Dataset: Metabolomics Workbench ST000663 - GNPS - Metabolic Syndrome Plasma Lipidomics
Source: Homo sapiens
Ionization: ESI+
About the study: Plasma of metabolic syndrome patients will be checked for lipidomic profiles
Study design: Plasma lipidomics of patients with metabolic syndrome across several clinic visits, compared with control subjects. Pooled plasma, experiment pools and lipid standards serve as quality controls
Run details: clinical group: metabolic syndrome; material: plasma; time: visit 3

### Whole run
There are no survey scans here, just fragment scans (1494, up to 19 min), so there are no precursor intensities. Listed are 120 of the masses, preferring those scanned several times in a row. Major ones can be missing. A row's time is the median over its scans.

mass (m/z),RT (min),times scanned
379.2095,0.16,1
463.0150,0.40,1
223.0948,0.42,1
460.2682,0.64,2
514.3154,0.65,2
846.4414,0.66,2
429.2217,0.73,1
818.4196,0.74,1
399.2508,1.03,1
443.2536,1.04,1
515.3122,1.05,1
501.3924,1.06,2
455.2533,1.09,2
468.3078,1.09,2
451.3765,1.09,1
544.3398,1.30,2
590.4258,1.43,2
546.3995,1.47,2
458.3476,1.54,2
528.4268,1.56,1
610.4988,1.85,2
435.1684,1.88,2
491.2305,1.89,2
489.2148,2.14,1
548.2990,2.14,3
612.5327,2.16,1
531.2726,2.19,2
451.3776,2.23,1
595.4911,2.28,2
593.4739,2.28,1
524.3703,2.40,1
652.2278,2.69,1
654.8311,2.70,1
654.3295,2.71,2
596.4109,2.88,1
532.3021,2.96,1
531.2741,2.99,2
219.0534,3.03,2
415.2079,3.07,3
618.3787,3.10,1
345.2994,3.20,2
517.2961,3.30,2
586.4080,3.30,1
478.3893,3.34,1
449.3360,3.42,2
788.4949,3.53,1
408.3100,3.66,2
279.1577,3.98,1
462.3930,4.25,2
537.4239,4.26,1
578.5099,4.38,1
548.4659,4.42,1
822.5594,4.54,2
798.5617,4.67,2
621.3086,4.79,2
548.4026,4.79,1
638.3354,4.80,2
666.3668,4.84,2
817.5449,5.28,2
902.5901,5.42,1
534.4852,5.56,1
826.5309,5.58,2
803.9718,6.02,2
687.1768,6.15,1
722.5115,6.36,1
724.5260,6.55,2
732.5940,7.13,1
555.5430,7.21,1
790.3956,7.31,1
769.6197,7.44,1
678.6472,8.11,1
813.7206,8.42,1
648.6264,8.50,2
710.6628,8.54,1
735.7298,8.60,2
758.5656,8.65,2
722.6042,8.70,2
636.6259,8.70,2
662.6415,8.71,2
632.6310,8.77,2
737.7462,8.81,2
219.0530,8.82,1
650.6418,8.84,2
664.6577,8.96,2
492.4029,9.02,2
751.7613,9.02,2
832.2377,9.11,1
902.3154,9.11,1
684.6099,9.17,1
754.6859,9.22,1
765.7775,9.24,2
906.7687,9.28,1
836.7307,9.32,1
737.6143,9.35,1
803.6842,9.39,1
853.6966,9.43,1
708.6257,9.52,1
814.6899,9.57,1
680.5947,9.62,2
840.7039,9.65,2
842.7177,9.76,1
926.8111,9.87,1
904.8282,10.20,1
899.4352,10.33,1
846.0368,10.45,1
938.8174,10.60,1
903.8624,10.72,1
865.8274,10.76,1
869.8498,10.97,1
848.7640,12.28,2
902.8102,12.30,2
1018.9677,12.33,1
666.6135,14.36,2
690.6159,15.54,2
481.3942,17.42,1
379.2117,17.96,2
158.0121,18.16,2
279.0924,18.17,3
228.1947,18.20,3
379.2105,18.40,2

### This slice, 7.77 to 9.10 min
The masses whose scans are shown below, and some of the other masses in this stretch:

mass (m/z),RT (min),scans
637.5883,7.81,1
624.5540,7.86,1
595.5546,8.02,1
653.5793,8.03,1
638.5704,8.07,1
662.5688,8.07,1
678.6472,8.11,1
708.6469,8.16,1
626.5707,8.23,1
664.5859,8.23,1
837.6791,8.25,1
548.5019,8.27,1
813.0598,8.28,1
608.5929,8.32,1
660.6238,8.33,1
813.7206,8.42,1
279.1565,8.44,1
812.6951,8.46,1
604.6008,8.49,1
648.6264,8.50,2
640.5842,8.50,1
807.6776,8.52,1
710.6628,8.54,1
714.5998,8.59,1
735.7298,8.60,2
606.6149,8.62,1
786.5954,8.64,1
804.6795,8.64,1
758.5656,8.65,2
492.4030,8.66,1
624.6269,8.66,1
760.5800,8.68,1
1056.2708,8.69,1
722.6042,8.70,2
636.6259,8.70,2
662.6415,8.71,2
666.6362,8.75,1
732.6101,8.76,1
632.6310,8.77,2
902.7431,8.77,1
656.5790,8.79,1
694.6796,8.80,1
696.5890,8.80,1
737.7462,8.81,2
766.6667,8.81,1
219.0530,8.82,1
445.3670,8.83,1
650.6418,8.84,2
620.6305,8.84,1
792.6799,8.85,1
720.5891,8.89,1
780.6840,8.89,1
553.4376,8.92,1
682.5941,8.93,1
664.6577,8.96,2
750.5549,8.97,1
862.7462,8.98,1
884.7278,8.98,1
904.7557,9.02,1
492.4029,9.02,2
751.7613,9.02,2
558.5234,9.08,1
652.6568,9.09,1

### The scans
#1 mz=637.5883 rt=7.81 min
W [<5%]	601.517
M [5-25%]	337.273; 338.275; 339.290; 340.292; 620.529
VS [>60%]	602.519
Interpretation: Ion formula probably C39H77N2O4+. Much of the strong signal is not assigned to this ion.

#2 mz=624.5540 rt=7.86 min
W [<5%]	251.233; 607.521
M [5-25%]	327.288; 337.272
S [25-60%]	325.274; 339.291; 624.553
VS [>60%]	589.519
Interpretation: [M+NH4]+ of DG 17:1_18:1, C38H70O5 (rule-based lipid annotation).
Peak formulas, by exact mass: 624.553 C38H74NO5+ precursor; 589.519 C38H69O4+ loss of H2O + NH3; 339.291 C21H39O3+; 337.272 C21H37O3+; 327.288 C20H39O3+; 325.274 C20H37O3+

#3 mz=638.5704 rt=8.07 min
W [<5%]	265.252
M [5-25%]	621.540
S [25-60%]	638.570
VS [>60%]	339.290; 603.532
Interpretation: Likely formula C39H72O5 ([M+NH4]+, ion C39H76NO5+). Class: Glycerolipids.
Peak formulas, by exact mass: 638.570 C39H76NO5+ precursor; 603.532 C39H71O4+ loss of H2O + NH3; 339.290 C21H39O3+

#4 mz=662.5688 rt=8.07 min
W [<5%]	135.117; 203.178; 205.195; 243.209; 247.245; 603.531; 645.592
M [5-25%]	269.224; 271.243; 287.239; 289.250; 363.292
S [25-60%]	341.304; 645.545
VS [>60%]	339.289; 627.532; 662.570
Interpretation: [M+NH4]+ of DG 38:4, C41H72O5 (rule-based lipid annotation). Sum composition; the individual chains are not resolved.
Peak formulas, by exact mass: 662.570 C41H76NO5+ precursor; 645.545 C41H73O5+ loss of NH3; 627.532 C41H71O4+ loss of H2O + NH3; 341.304 C21H41O3+; 339.289 C21H39O3+; 287.239 C20H31O+; 271.243 C20H31+

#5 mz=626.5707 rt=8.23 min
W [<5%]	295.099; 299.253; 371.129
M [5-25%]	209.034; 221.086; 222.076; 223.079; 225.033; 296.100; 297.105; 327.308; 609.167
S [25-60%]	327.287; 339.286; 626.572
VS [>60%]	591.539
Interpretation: DG 17:0_18:1, C38H72O5, [M+NH4]+; diacylglycerol by its class-specific fragments. Chain lengths come from the fragments; sn-positions and double-bond positions are open.
Peak formulas, by exact mass: 626.572 C38H76NO5+ precursor; 591.539 C38H71O4+ loss of H2O + NH3; 327.308 C24H39+

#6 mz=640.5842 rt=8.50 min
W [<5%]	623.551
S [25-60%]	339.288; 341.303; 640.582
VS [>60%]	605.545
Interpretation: Composition C39H78NO5+; not identified further.

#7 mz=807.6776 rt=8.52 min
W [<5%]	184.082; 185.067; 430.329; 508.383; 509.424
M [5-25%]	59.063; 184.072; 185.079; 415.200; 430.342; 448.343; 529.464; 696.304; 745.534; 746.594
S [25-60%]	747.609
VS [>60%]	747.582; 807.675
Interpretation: Ion formula probably C48H91N2O7+. Another ion of the same compound would help confirm this.

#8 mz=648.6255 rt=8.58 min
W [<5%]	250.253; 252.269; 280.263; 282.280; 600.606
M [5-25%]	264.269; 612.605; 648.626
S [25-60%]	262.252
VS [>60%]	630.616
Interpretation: Likely formula C42H81NO3 ([M+H]+, ion C42H82NO3+). Class: Sphingolipids.
Peak formulas, by exact mass: 648.626 C42H82NO3+ precursor; 630.616 C42H80NO2+ loss of H2O; 612.605 C42H78NO+ loss of 2 H2O; 280.263 C18H34NO+; 264.269 C18H34N+; 262.252 C18H32N+

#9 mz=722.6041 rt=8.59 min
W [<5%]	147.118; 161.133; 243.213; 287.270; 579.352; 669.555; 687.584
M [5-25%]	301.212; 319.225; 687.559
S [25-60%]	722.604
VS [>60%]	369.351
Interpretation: Lipid CE 20:4;O2 (C47H76O4, [M+NH4]+); chains and positions are not fixed.
Peak formulas, by exact mass: 722.604 C47H80NO4+ precursor; 369.351 C27H45+; 319.225 C20H31O3+

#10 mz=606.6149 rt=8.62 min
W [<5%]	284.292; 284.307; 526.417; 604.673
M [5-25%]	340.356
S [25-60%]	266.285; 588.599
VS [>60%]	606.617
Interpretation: Composition C40H80NO2+; not identified further. Class: Sphingolipids.
Chance of each structure for C40H79NO2 [M+H]+: 0.43 N-[(E,2S,3R)-3-hydroxyoctadec-4-en-2-yl]docosanamide, CCCCCCCCCCCCCC=CC(O)C(C)NC(=O)CCCCCCCCCCCCCCCCCCCCC; 0.03 CCCCCCCCCCCCCC=CC(O)CCNC(=O)CCCCCCCCCCCCCCCCCCCCC (in silico); 0.03 CCCCCCCCCCCCCC=CCC(CO)NC(=O)CCCCCCCCCCCCCCCCCCCCC (in silico); 0.51 something else
Peak formulas, by exact mass: 606.617 C40H80NO2+ precursor; 340.356 C22H46NO+; 266.285 C18H36N+

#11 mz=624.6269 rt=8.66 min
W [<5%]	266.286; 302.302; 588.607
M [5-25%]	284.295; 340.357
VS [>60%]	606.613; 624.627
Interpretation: [M+H]+ of Cer 40:0;O2, C40H81NO3; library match, given at the level the spectrum supports. Compound class: ceramide.
Peak formulas, by exact mass: 624.627 C40H82NO3+ precursor; 588.607 C40H78NO+ loss of 2 H2O; 340.357 C22H46NO+; 284.295 C18H38NO+; 266.286 C18H36N+

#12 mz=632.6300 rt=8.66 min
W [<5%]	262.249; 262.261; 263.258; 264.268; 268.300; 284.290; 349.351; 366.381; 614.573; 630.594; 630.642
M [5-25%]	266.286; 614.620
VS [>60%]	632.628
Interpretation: Formula candidates: C42H82NO2+, score 0.95. Under C42H82NO2+: peaks explained: 614.620 C42H80NO+, 268.300 C18H38N+, 266.286 C18H36N+. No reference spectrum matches.

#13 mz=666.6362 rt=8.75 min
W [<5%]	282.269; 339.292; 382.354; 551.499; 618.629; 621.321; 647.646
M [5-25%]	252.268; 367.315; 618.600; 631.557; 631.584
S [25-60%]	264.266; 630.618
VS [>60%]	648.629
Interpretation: Lipid Cer 42:1;O3 (C42H83NO4, [M+H]+); chains and positions are not fixed.
Peak formulas, by exact mass: 648.629 C42H82NO3+ loss of H2O; 630.618 C42H80NO2+ loss of 2 H2O; 252.268 C17H34N+

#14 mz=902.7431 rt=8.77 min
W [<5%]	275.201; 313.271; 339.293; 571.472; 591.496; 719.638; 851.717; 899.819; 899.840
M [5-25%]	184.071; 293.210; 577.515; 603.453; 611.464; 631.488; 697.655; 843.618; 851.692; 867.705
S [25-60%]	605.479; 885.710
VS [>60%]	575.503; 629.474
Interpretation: Composition C55H100NO8+; not identified further. Class: Glycerolipids.
Peak formulas, by exact mass: 867.705 C55H95O7+ loss of H2O + NH3; 719.638 C42H87O8+; 697.655 C47H85O3+; 629.474 C39H65O6+; 605.479 C37H65O6+; 603.453 C36H61NO6+•; 575.503 C37H67O4+; 293.210 C18H29O3+

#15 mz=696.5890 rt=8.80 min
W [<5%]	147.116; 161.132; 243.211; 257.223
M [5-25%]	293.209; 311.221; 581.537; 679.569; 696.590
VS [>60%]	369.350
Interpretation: Likely formula C45H74O4 ([M+NH4]+, ion C45H78NO4+). Class: Steroids and steroid derivatives.
Peak formulas, by exact mass: 696.590 C45H78NO4+ precursor; 679.569 C45H75O4+ loss of NH3; 369.350 C27H45+; 311.221 C18H31O4+

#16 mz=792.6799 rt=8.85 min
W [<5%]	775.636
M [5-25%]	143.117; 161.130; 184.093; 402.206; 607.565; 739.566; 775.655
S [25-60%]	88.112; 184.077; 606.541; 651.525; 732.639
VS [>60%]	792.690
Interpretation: Losses from the precursor: NH3 to 775.655. By mass alone: 88.112 C5H14N+. No formula scored well. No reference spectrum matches.

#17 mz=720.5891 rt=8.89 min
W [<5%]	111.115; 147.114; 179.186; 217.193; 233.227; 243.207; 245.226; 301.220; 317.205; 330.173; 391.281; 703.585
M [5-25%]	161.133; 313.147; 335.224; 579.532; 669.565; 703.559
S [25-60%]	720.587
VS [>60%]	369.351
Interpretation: Tentatively CCCCCC(O)C=CC1C(=O)C=CC1CC=CCCCC(=O)OC1CCC2(C)C(=CCC3C2CCC2(C)C(C(C)CCCC(C)C)CCC32)C1 (C47H74O4, [M+NH4]+).
Chance of each structure for C47H74O4 [M+NH4]+: 0.59 CCCCCC(O)C=CC1C(=O)C=CC1CC=CCCCC(=O)OC1CCC2(C)C(=CCC3C2CCC2(C)C(C(C)CCCC(C)C)CCC32)C1; 0.41 something else
Peak formulas, by exact mass: 720.587 C47H78NO4+ precursor; 579.532 C37H71O4+; 369.351 C27H45+; 335.224 C20H31O4+; 161.133 C12H17+

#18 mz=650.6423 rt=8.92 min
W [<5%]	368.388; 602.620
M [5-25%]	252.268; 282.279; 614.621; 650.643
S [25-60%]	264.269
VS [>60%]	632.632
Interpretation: [M+H]+ of Cer 18:1;O2/24:0, C42H83NO3 (rule-based lipid annotation).
Peak formulas, by exact mass: 650.643 C42H84NO3+ precursor; 632.632 C42H82NO2+ loss of H2O; 614.621 C42H80NO+ loss of 2 H2O; 282.279 C18H36NO+; 264.269 C18H34N+; 252.268 C17H34N+

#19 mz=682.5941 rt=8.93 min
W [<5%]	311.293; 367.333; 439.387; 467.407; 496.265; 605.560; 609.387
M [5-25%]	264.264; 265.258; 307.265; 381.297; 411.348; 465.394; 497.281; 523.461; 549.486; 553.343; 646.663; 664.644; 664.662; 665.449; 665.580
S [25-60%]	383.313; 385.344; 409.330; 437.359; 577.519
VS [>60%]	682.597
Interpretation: [M+NH4]+ of TG 38:1, C41H76O6 (rule-based lipid annotation).
Peak formulas, by exact mass: 682.597 C41H80NO6+ precursor; 577.519 C37H69O4+; 549.486 C35H65O4+; 467.407 C29H55O4+; 465.394 C29H53O4+; 411.348 C25H47O4+; 409.330 C25H45O4+; 383.313 C23H43O4+; 311.293 C20H39O2+; 307.265 C20H35O2+

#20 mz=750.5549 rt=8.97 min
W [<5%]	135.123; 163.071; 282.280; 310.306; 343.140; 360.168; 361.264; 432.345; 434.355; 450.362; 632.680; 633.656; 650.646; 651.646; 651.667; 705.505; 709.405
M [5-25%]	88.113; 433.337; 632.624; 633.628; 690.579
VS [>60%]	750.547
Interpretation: Losses from the precursor: C2H7N to 705.505. By mass alone: 88.113 C5H14N+. No formula scored well. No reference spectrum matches.

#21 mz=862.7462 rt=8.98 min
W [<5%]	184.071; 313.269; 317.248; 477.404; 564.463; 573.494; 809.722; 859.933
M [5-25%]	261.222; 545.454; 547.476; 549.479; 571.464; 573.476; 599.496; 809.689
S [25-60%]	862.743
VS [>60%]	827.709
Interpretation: Composition C53H100NO7+; not identified further.
Peak formulas, by exact mass: 862.743 C53H100NO7+ precursor; 827.709 C53H95O6+ loss of H2O + NH3; 809.722 C50H97O7+ loss of C3H3N; 564.463 C34H62NO5+; 549.479 C34H63NO4+•; 547.476 C35H63O4+; 545.454 C35H61O4+; 261.222 C18H29O+

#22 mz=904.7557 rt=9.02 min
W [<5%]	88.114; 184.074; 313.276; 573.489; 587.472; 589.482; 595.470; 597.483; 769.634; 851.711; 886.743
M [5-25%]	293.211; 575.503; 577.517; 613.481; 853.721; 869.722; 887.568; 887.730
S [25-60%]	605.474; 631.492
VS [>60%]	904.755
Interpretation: Composition C55H102NO8+; not identified further. Class: Glycerolipids.
Peak formulas, by exact mass: 904.755 C55H102NO8+ precursor; 887.730 C55H99O8+ loss of NH3; 869.722 C55H97O7+ loss of H2O + NH3; 853.721 C54H95NO6+•; 851.711 C55H95O6+ loss of 2 H2O + NH3; 631.492 C39H67O6+; 589.482 C37H65O5+; 577.517 C37H69O4+; 575.503 C37H67O4+; 293.211 C18H29O3+

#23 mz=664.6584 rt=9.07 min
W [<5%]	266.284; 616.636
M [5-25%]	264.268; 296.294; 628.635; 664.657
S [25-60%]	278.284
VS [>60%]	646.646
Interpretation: Composition C43H86NO3+; not identified further.
Peak formulas, by exact mass: 664.657 C43H86NO3+ precursor; 646.646 C43H84NO2+ loss of H2O; 296.294 C19H38NO+; 278.284 C19H36N+; 266.284 C18H36N+; 264.268 C18H34N+

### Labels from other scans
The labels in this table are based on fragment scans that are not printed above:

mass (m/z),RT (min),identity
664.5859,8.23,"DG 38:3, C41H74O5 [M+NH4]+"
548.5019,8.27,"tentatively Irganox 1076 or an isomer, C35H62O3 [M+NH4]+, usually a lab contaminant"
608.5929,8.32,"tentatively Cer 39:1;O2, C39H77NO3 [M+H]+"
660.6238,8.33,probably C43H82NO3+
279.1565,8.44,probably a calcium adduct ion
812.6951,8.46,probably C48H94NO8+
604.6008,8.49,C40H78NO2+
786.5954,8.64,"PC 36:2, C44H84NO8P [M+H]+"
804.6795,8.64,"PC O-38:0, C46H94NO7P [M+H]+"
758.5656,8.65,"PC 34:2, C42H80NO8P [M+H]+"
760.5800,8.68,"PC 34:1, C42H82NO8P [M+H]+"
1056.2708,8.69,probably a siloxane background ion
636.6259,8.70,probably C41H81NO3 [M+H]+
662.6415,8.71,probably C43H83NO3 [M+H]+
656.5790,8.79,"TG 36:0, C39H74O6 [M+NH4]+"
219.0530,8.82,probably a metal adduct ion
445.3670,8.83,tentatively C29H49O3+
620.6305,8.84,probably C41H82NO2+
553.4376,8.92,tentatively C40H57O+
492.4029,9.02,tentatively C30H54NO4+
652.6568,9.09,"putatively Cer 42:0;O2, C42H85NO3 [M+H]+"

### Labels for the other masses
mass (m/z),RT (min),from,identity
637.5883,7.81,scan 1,tentatively C39H77N2O4+ (the spectrum may be mixed)
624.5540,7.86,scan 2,"DG 17:1_18:1, C38H70O5 [M+NH4]+"
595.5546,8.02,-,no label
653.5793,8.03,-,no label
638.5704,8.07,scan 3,probably C39H72O5 [M+NH4]+
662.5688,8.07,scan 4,"DG 38:4, C41H72O5 [M+NH4]+"
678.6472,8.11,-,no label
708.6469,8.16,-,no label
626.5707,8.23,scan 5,"DG 17:0_18:1, C38H72O5 [M+NH4]+"
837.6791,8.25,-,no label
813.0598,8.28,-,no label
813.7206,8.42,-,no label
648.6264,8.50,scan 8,probably C42H81NO3 [M+H]+
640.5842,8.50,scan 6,probably C39H78NO5+
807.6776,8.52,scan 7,tentatively C48H91N2O7+
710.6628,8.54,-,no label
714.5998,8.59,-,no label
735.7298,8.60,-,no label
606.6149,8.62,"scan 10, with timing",probably [M+H-H2O]+ of the molecule that gives 624.6269 (putatively Cer 40:0;O2)
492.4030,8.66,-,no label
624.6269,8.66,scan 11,"putatively Cer 40:0;O2, C40H81NO3 [M+H]+"
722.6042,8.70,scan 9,"CE 20:4;O2, C47H76O4 [M+NH4]+"
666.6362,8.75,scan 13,"Cer 42:1;O3, C42H83NO4 [M+H]+"
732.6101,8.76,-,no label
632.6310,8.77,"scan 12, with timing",probably [M+H-H2O]+ of the molecule that gives 650.6418 (Cer 18:1;O2/24:0)
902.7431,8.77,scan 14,C55H100NO8+
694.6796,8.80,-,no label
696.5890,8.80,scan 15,probably C45H74O4 [M+NH4]+
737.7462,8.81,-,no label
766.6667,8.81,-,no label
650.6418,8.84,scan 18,"Cer 18:1;O2/24:0, C42H83NO3 [M+H]+"
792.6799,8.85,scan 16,no label
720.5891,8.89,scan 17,"tentatively CCCCCC(O)C=CC1C(=O)C=CC1CC=CCCCC(=O)OC1CCC2(C)C(=CCC3C2CCC2(C)C(C(C)CCCC(C)C)CCC32)C1, C47H74O4 [M+NH4]+"
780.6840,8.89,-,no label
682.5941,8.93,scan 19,"TG 38:1, C41H76O6 [M+NH4]+"
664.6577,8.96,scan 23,C43H86NO3+
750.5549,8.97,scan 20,no label
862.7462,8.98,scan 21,C53H100NO7+
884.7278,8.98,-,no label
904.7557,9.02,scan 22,C55H102NO8+
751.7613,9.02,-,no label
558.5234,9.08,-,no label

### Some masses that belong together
- At 8.66 min, 2 masses probably come from one molecule, putatively Cer 40:0;O2 (C40H81NO3): 624.6269 [M+H]+ and 606.6149 [M+H-H2O]+.
- At 8.84 min, 2 masses probably come from one molecule, Cer 18:1;O2/24:0 (C42H83NO3): 650.6418 [M+H]+ and 632.6310 [M+H-H2O]+.